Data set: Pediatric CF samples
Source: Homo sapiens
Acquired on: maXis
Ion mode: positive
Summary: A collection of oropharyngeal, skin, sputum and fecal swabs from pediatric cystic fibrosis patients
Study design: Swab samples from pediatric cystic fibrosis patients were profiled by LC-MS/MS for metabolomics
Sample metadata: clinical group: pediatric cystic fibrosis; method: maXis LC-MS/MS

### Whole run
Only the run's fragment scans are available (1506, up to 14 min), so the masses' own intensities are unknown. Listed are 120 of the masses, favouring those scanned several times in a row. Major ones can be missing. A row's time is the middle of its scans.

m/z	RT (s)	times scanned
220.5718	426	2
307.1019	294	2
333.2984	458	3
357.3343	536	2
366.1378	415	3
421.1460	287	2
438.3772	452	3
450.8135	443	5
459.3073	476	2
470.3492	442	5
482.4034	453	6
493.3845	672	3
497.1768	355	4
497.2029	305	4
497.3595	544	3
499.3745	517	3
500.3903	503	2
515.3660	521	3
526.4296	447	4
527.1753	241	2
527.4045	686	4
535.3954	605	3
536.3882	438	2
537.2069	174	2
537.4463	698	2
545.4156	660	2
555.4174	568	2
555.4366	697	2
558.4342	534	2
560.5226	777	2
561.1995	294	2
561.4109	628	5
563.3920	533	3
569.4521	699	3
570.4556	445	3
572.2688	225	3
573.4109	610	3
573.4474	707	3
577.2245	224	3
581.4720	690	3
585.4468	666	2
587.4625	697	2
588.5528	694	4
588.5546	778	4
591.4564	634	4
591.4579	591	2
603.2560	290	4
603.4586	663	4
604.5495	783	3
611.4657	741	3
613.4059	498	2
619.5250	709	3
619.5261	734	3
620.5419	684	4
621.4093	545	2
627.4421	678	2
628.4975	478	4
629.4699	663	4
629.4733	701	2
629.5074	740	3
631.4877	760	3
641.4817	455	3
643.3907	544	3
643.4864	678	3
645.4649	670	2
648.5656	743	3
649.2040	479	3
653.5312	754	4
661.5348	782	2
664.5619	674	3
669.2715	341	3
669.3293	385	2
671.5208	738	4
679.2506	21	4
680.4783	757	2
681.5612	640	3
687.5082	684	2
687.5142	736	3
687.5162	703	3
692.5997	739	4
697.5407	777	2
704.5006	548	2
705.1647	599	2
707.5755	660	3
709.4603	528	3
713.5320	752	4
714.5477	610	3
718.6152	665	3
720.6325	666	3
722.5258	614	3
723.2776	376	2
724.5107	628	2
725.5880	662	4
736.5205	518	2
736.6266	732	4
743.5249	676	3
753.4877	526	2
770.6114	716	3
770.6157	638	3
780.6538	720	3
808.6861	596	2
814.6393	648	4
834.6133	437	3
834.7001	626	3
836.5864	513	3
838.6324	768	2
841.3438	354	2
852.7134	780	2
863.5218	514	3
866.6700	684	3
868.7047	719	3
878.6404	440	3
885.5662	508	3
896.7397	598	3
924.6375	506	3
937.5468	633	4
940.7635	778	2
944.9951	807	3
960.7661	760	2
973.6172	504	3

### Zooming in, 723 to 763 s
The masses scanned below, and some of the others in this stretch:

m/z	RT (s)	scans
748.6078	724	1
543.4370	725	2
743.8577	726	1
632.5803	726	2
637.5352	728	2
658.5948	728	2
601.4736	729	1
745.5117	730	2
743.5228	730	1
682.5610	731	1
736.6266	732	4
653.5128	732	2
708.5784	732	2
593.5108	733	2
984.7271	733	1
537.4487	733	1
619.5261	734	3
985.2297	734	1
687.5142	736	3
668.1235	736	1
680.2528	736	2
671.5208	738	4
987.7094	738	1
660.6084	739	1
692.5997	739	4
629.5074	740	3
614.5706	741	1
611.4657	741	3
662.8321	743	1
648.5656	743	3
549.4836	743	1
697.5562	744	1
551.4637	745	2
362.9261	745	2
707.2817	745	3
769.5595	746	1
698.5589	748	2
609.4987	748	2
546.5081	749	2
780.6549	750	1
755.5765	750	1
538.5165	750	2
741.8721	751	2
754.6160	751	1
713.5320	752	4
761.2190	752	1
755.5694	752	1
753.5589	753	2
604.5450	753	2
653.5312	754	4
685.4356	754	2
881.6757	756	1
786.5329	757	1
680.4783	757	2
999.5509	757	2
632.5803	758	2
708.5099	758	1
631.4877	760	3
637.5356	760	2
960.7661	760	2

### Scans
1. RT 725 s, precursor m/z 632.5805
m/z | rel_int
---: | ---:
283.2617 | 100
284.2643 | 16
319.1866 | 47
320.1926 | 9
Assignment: [M+NH4]+ of C37H74O6; a weak lead is CCCCCCCCCCCCCCCC(=O)OCCOCCOCCOCCOCCCCCCCCCCCCC or something close to it.
Ranked candidates for C37H74O6 [M+NH4]+:
  CCCCCCCCCCCCCCCC(=O)OCCOCCOCCOCCOCCCCCCCCCCCCC (0.39)
  other (0.61)
Fragment ions:
  283.2617 = C18H35O2+

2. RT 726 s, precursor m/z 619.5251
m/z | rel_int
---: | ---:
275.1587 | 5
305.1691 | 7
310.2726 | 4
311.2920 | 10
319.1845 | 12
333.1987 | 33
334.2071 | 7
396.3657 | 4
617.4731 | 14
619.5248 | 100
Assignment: Ion formula probably C37H72NaO5+. Another ion of the same compound would help confirm this.

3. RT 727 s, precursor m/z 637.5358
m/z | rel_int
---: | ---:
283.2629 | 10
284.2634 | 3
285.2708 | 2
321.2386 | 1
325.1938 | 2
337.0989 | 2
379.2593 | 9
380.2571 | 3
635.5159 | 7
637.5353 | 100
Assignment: Elutes with scan 1, and together they fit one molecule, C37H74O6, as [M+NH4]+ there and [M+Na]+ here. Without that clue: Ion formula probably C39H73O6+. This scan alone may not settle the call.

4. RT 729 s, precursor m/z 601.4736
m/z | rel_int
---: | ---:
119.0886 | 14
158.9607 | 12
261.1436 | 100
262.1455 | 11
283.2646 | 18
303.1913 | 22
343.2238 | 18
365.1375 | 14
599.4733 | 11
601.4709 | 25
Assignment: No confident formula. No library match.

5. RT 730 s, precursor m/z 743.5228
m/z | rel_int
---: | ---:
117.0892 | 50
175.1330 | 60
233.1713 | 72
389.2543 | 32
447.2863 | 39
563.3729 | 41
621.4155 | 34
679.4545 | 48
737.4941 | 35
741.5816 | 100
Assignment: No confident formula. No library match.

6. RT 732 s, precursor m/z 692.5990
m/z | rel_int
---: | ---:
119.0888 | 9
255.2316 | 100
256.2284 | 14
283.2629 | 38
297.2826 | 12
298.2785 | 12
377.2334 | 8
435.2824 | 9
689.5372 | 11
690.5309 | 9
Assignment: Tentative formulas, best first: C39H82NO8+, score 0.20. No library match.

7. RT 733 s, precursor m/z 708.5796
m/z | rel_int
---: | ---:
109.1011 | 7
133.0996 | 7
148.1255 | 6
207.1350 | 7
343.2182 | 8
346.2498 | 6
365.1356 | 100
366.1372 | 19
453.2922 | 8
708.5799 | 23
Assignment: By mass alone: 109.1011 C8H13+. No confident formula. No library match.

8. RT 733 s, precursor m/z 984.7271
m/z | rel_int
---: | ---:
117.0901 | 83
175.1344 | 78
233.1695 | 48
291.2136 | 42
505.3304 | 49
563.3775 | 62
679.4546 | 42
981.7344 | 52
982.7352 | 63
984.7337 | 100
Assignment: No confident formula. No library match.

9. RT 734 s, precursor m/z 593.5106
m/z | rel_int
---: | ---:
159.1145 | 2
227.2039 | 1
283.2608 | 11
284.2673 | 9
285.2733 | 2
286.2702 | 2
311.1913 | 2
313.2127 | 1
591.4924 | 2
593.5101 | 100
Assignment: Ion formula probably C35H70NaO5+. Another ion of the same compound would help confirm this.

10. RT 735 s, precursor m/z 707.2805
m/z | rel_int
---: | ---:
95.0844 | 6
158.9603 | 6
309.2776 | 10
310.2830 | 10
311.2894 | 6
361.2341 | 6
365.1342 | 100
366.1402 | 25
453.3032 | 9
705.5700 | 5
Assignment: Ion formula probably C40H44NaO10+.
Fragment ions:
  95.0844 = C7H11+
  361.2341 = C20H34NaO4+
  365.1342 = C20H22NaO5+

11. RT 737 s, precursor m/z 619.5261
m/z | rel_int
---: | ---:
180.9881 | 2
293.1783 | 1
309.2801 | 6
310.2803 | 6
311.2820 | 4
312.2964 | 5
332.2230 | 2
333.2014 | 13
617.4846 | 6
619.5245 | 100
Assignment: Ion formula probably C39H71O5+. This scan alone may not settle the call.

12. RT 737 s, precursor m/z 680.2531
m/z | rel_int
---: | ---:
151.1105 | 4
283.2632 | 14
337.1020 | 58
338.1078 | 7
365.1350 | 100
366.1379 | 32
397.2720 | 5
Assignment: Tentative formulas, best first: C30H43NNaO15+, score 0.09. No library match.

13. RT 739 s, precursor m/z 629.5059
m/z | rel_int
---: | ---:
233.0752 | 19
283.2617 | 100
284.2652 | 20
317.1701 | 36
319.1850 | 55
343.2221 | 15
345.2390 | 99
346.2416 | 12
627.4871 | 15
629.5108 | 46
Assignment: No confident formula. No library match.

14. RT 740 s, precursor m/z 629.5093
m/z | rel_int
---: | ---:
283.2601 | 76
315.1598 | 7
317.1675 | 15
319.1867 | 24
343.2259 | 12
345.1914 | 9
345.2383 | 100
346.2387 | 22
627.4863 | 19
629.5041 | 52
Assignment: No confident formula. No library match.

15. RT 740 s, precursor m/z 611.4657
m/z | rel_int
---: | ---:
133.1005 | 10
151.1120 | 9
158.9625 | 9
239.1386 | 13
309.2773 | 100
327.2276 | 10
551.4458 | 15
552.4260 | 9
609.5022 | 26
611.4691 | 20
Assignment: Ion formula probably C39H63O5+. This scan alone may not settle the call.
Fragment ions:
  133.1005 = C10H13+
  151.1120 = C10H15O+
  309.2773 = C20H37O2+
  551.4458 = C37H59O3+ loss of C2H4O2
  611.4691 = precursor

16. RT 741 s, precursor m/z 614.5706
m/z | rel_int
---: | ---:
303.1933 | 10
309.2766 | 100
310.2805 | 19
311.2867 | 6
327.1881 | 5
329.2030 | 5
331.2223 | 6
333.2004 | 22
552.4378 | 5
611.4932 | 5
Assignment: Likely formula C37H72O5 ([M+NH4]+, ion C37H76NO5+).
Fragment ions:
  309.2766 = C20H37O2+

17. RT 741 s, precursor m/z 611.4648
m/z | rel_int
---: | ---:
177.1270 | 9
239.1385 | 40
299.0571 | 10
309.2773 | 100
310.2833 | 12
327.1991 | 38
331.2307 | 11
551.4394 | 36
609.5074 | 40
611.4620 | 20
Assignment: Ion formula probably C39H63O5+. This scan alone may not settle the call. Much of the strong signal is not assigned to this ion.

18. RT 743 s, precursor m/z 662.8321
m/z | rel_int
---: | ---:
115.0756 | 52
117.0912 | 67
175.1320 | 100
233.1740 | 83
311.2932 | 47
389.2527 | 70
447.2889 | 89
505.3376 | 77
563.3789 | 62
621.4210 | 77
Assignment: By mass alone: 117.0912 C6H13O2+, 115.0756 C6H11O2+. No confident formula. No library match.

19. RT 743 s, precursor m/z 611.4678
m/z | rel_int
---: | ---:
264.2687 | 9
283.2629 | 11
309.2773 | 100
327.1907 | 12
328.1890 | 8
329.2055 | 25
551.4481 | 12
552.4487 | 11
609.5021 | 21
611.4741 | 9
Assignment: Ion formula probably C39H63O5+. This scan alone may not settle the call.
Fragment ions:
  283.2629 = C18H35O2+
  309.2773 = C20H37O2+

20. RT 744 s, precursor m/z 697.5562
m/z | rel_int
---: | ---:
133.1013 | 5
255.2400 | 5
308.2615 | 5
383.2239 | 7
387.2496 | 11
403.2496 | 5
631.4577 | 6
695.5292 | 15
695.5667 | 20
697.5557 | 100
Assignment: By mass alone: 133.1013 C10H13+. No confident formula. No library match.

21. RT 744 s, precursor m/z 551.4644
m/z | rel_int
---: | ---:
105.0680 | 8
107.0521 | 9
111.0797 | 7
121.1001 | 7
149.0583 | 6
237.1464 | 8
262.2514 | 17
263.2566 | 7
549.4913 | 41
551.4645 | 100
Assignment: Ion formula probably C32H64NaO5+. Another ion of the same compound would help confirm this.

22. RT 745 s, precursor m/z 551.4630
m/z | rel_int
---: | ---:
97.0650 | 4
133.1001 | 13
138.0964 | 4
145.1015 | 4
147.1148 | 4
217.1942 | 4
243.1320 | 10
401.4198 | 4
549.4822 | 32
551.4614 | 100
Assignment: Ion formula probably C32H64NaO5+. Another ion of the same compound would help confirm this.

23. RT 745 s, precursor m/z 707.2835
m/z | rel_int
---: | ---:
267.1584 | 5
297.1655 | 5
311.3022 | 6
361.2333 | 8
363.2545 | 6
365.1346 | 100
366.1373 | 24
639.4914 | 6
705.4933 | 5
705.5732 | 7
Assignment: Ion formula probably C40H44NaO10+. This scan alone may not settle the call.
Fragment ions:
  267.1584 = C15H23O4+
  297.1655 = C14H26NaO5+
  361.2333 = C20H34NaO4+
  365.1346 = C20H22NaO5+

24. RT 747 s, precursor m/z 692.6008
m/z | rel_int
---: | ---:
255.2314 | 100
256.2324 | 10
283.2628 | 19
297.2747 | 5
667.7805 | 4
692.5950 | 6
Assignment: Tentative formulas, best first: C39H82NO8+, score 0.51. If C39H82NO8+: peaks explained: 283.2628 C18H35O2+, 255.2314 C16H31O2+. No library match.

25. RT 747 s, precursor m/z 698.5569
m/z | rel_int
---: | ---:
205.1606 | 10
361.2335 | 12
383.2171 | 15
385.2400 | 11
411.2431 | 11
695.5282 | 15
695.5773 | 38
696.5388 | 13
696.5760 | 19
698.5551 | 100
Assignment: No confident formula. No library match.

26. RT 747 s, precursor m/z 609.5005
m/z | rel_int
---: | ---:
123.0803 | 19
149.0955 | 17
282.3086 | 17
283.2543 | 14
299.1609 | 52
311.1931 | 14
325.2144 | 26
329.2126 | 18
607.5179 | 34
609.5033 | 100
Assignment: By mass alone: 123.0803 C8H11O+. No confident formula. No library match.

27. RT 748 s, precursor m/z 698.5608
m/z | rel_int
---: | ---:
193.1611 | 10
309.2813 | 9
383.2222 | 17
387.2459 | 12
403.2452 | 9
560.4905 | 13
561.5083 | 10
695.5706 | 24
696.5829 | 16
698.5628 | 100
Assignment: No confident formula. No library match.

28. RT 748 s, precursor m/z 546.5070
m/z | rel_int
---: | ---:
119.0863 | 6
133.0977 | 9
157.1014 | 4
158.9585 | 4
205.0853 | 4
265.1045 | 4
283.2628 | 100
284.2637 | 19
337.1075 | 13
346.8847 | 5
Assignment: Tentative formulas, best first: C32H68NO5+, score 0.22. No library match.

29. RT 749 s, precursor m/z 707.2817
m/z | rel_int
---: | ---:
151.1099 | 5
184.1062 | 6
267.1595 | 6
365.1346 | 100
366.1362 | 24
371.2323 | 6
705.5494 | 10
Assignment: Ion formula probably C40H44NaO10+.
Fragment ions:
  151.1099 = C8H16NaO+
  267.1595 = C15H23O4+
  365.1346 = C20H22NaO5+
  371.2323 = C25H32NaO+

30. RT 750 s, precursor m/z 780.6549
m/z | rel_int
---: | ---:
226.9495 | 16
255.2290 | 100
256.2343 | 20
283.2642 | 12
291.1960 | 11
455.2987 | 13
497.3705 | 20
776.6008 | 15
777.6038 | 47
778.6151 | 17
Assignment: No confident formula. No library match.

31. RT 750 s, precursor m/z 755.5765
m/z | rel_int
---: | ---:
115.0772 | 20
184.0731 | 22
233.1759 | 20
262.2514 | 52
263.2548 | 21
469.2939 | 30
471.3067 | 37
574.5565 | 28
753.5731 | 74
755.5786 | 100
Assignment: No confident formula. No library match.

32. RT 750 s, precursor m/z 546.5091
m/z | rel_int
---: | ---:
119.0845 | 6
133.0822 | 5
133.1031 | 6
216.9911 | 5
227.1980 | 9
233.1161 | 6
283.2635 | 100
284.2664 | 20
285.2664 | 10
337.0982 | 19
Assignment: Likely formula C32H64O5 ([M+NH4]+, ion C32H68NO5+).
Ranked candidates for C32H64O5 [M+NH4]+:
  2-[2-(2-decoxyethoxy)ethoxy]ethyl hexadecanoate, CCCCCCCCCCCCCCCC(=O)OCCOCCOCCOCCCCCCCCCC (0.46)
  other (0.54)
Fragment ions:
  119.0845 = C9H11+
  283.2635 = C18H35O2+

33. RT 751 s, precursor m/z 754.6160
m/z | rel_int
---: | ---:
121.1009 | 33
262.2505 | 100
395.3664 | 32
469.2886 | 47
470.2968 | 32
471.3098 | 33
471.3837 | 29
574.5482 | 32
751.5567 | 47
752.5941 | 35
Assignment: Ion formula probably C44H84NO8+. This scan alone may not settle the call.

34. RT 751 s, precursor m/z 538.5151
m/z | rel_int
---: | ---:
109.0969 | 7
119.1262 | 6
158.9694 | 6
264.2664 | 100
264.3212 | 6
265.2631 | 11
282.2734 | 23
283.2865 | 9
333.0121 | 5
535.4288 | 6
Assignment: Ion formula probably C34H68NO3+.

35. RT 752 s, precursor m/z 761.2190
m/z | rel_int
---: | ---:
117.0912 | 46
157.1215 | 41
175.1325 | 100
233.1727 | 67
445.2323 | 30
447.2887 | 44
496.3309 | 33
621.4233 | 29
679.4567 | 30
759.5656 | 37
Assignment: By mass alone: 117.0912 C6H13O2+. No confident formula. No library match.

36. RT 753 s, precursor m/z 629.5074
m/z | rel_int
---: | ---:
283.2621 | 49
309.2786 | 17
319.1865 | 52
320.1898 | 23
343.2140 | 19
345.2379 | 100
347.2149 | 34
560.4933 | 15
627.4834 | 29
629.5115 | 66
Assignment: Ion formula probably C38H70NaO5+. Another ion of the same compound would help confirm this.
Fragment ions:
  283.2621 = C18H35O2+
  309.2786 = C20H37O2+
  319.1865 = C17H28NaO4+
  345.2379 = C20H34NaO3+
  629.5115 = precursor

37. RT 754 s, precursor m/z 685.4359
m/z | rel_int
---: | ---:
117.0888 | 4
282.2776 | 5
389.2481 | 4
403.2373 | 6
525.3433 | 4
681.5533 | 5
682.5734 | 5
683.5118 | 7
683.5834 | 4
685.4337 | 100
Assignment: Ion formula probably C42H63NaO4P+. Another ion of the same compound would help confirm this.

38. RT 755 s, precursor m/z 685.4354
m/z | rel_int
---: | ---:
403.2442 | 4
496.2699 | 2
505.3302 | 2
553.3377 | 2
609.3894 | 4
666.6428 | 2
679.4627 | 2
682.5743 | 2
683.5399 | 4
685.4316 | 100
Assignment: Ion formula probably C42H63NaO4P+. Another ion of the same compound would help confirm this.

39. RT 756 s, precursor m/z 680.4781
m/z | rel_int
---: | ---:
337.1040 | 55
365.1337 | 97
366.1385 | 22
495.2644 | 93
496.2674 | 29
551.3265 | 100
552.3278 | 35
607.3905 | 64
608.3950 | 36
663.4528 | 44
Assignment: [M+NH4]+ of C42H63O4P, probably Tris(2,4-di-tert-butylphenyl)phosphate, CC(C)(C)c1ccc(OP(=O)(Oc2ccc(C(C)(C)C)cc2C(C)(C)C)Oc2ccc(C(C)(C)C)cc2C(C)(C)C)c(C(C)(C)C)c1. This scan alone may not settle the call.
Ranked candidates for C42H63O4P [M+NH4]+:
  Tris(2,4-di-tert-butylphenyl)phosphate, CC(C)(C)c1ccc(OP(=O)(Oc2ccc(C(C)(C)C)cc2C(C)(C)C)Oc2ccc(C(C)(C)C)cc2C(C)(C)C)c(C(C)(C)C)c1 (0.75)
  other (0.25)
Fragment ions:
  495.2644 = C30H40O4P+
  551.3265 = C34H48O4P+
  607.3905 = C38H56O4P+ loss of C4H11N
  608.3950 = C38H57O4P+•
  663.4528 = C42H64O4P+ loss of NH3

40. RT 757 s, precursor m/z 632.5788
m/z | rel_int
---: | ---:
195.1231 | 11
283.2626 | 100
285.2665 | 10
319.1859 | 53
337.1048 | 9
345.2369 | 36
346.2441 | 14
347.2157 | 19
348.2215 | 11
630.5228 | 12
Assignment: The ion is C37H78NO6+. This scan alone may not settle the call. Much of the strong signal is not assigned to this ion.

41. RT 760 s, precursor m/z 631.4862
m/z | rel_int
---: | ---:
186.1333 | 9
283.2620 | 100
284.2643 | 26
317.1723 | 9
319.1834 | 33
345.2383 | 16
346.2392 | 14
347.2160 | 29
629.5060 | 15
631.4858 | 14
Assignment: No confident formula. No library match.

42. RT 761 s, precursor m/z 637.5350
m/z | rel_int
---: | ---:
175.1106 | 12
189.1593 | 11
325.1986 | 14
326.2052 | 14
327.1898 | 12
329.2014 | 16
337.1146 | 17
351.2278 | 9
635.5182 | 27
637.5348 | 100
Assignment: Ion formula probably C39H73O6+. This scan alone may not settle the call.

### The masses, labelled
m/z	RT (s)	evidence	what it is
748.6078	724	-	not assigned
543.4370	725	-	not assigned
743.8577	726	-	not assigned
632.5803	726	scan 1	tentatively CCCCCCCCCCCCCCCC(=O)OCCOCCOCCOCCOCCCCCCCCCCCCC or an isomer, C37H74O6 [M+NH4]+, usually a lab contaminant
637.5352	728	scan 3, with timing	tentatively C39H73O6+, though it may just be [M+Na]+ of the molecule that gives 632.5803 (C37H74O6), usually a lab contaminant
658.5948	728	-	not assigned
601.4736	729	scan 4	not assigned
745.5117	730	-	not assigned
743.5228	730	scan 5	not assigned
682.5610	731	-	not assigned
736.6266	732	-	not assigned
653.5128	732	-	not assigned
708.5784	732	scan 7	not assigned
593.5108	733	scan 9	tentatively C35H70NaO5+
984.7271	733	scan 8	not assigned
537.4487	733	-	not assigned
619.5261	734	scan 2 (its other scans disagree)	tentatively C37H72NaO5+
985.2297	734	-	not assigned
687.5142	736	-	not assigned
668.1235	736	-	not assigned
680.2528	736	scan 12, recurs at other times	not assigned (perhaps background, or a peak's tail)
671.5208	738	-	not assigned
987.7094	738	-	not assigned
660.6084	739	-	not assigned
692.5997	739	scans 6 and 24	not assigned
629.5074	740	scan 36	tentatively C38H70NaO5+
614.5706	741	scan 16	probably C37H72O5 [M+NH4]+
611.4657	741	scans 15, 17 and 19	tentatively C39H63O5+
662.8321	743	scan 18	not assigned
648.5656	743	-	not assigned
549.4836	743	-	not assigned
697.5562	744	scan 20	not assigned
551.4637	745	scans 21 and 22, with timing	probably [M+Na]+ of the molecule that gives 546.5081 (C32H64O5)
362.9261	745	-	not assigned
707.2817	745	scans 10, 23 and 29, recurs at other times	tentatively C40H44NaO10+ (perhaps background, or a peak's tail)
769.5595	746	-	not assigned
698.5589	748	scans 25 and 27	not assigned
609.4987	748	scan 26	not assigned
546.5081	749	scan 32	probably C32H64O5 [M+NH4]+
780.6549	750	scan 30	not assigned
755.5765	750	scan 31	not assigned
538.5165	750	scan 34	tentatively C34H68NO3+
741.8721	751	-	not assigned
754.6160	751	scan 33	tentatively C44H84NO8+
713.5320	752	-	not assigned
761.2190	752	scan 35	not assigned
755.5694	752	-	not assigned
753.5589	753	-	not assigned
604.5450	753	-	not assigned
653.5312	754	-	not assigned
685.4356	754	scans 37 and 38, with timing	probably [M+Na]+ of the molecule that gives 680.4783 (likely Tris(2,4-di-tert-butylphenyl)phosphate), usually a lab contaminant
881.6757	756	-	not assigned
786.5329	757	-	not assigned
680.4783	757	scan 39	likely Tris(2,4-di-tert-butylphenyl)phosphate, C42H63O4P [M+NH4]+, usually a lab contaminant
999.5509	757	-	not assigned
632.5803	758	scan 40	probably C37H78NO6+ (the spectrum may be mixed)
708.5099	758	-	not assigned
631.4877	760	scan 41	not assigned
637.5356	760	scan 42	tentatively C39H73O6+
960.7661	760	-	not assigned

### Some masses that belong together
- At 749 s, 2 masses probably come from one molecule, C32H64O5: 546.5081 [M+NH4]+ and 551.4637 [M+Na]+.
- At 757 s, 2 masses probably come from one molecule, likely Tris(2,4-di-tert-butylphenyl)phosphate (C42H63O4P), usually a lab contaminant: 680.4783 [M+NH4]+ and 685.4356 [M+Na]+.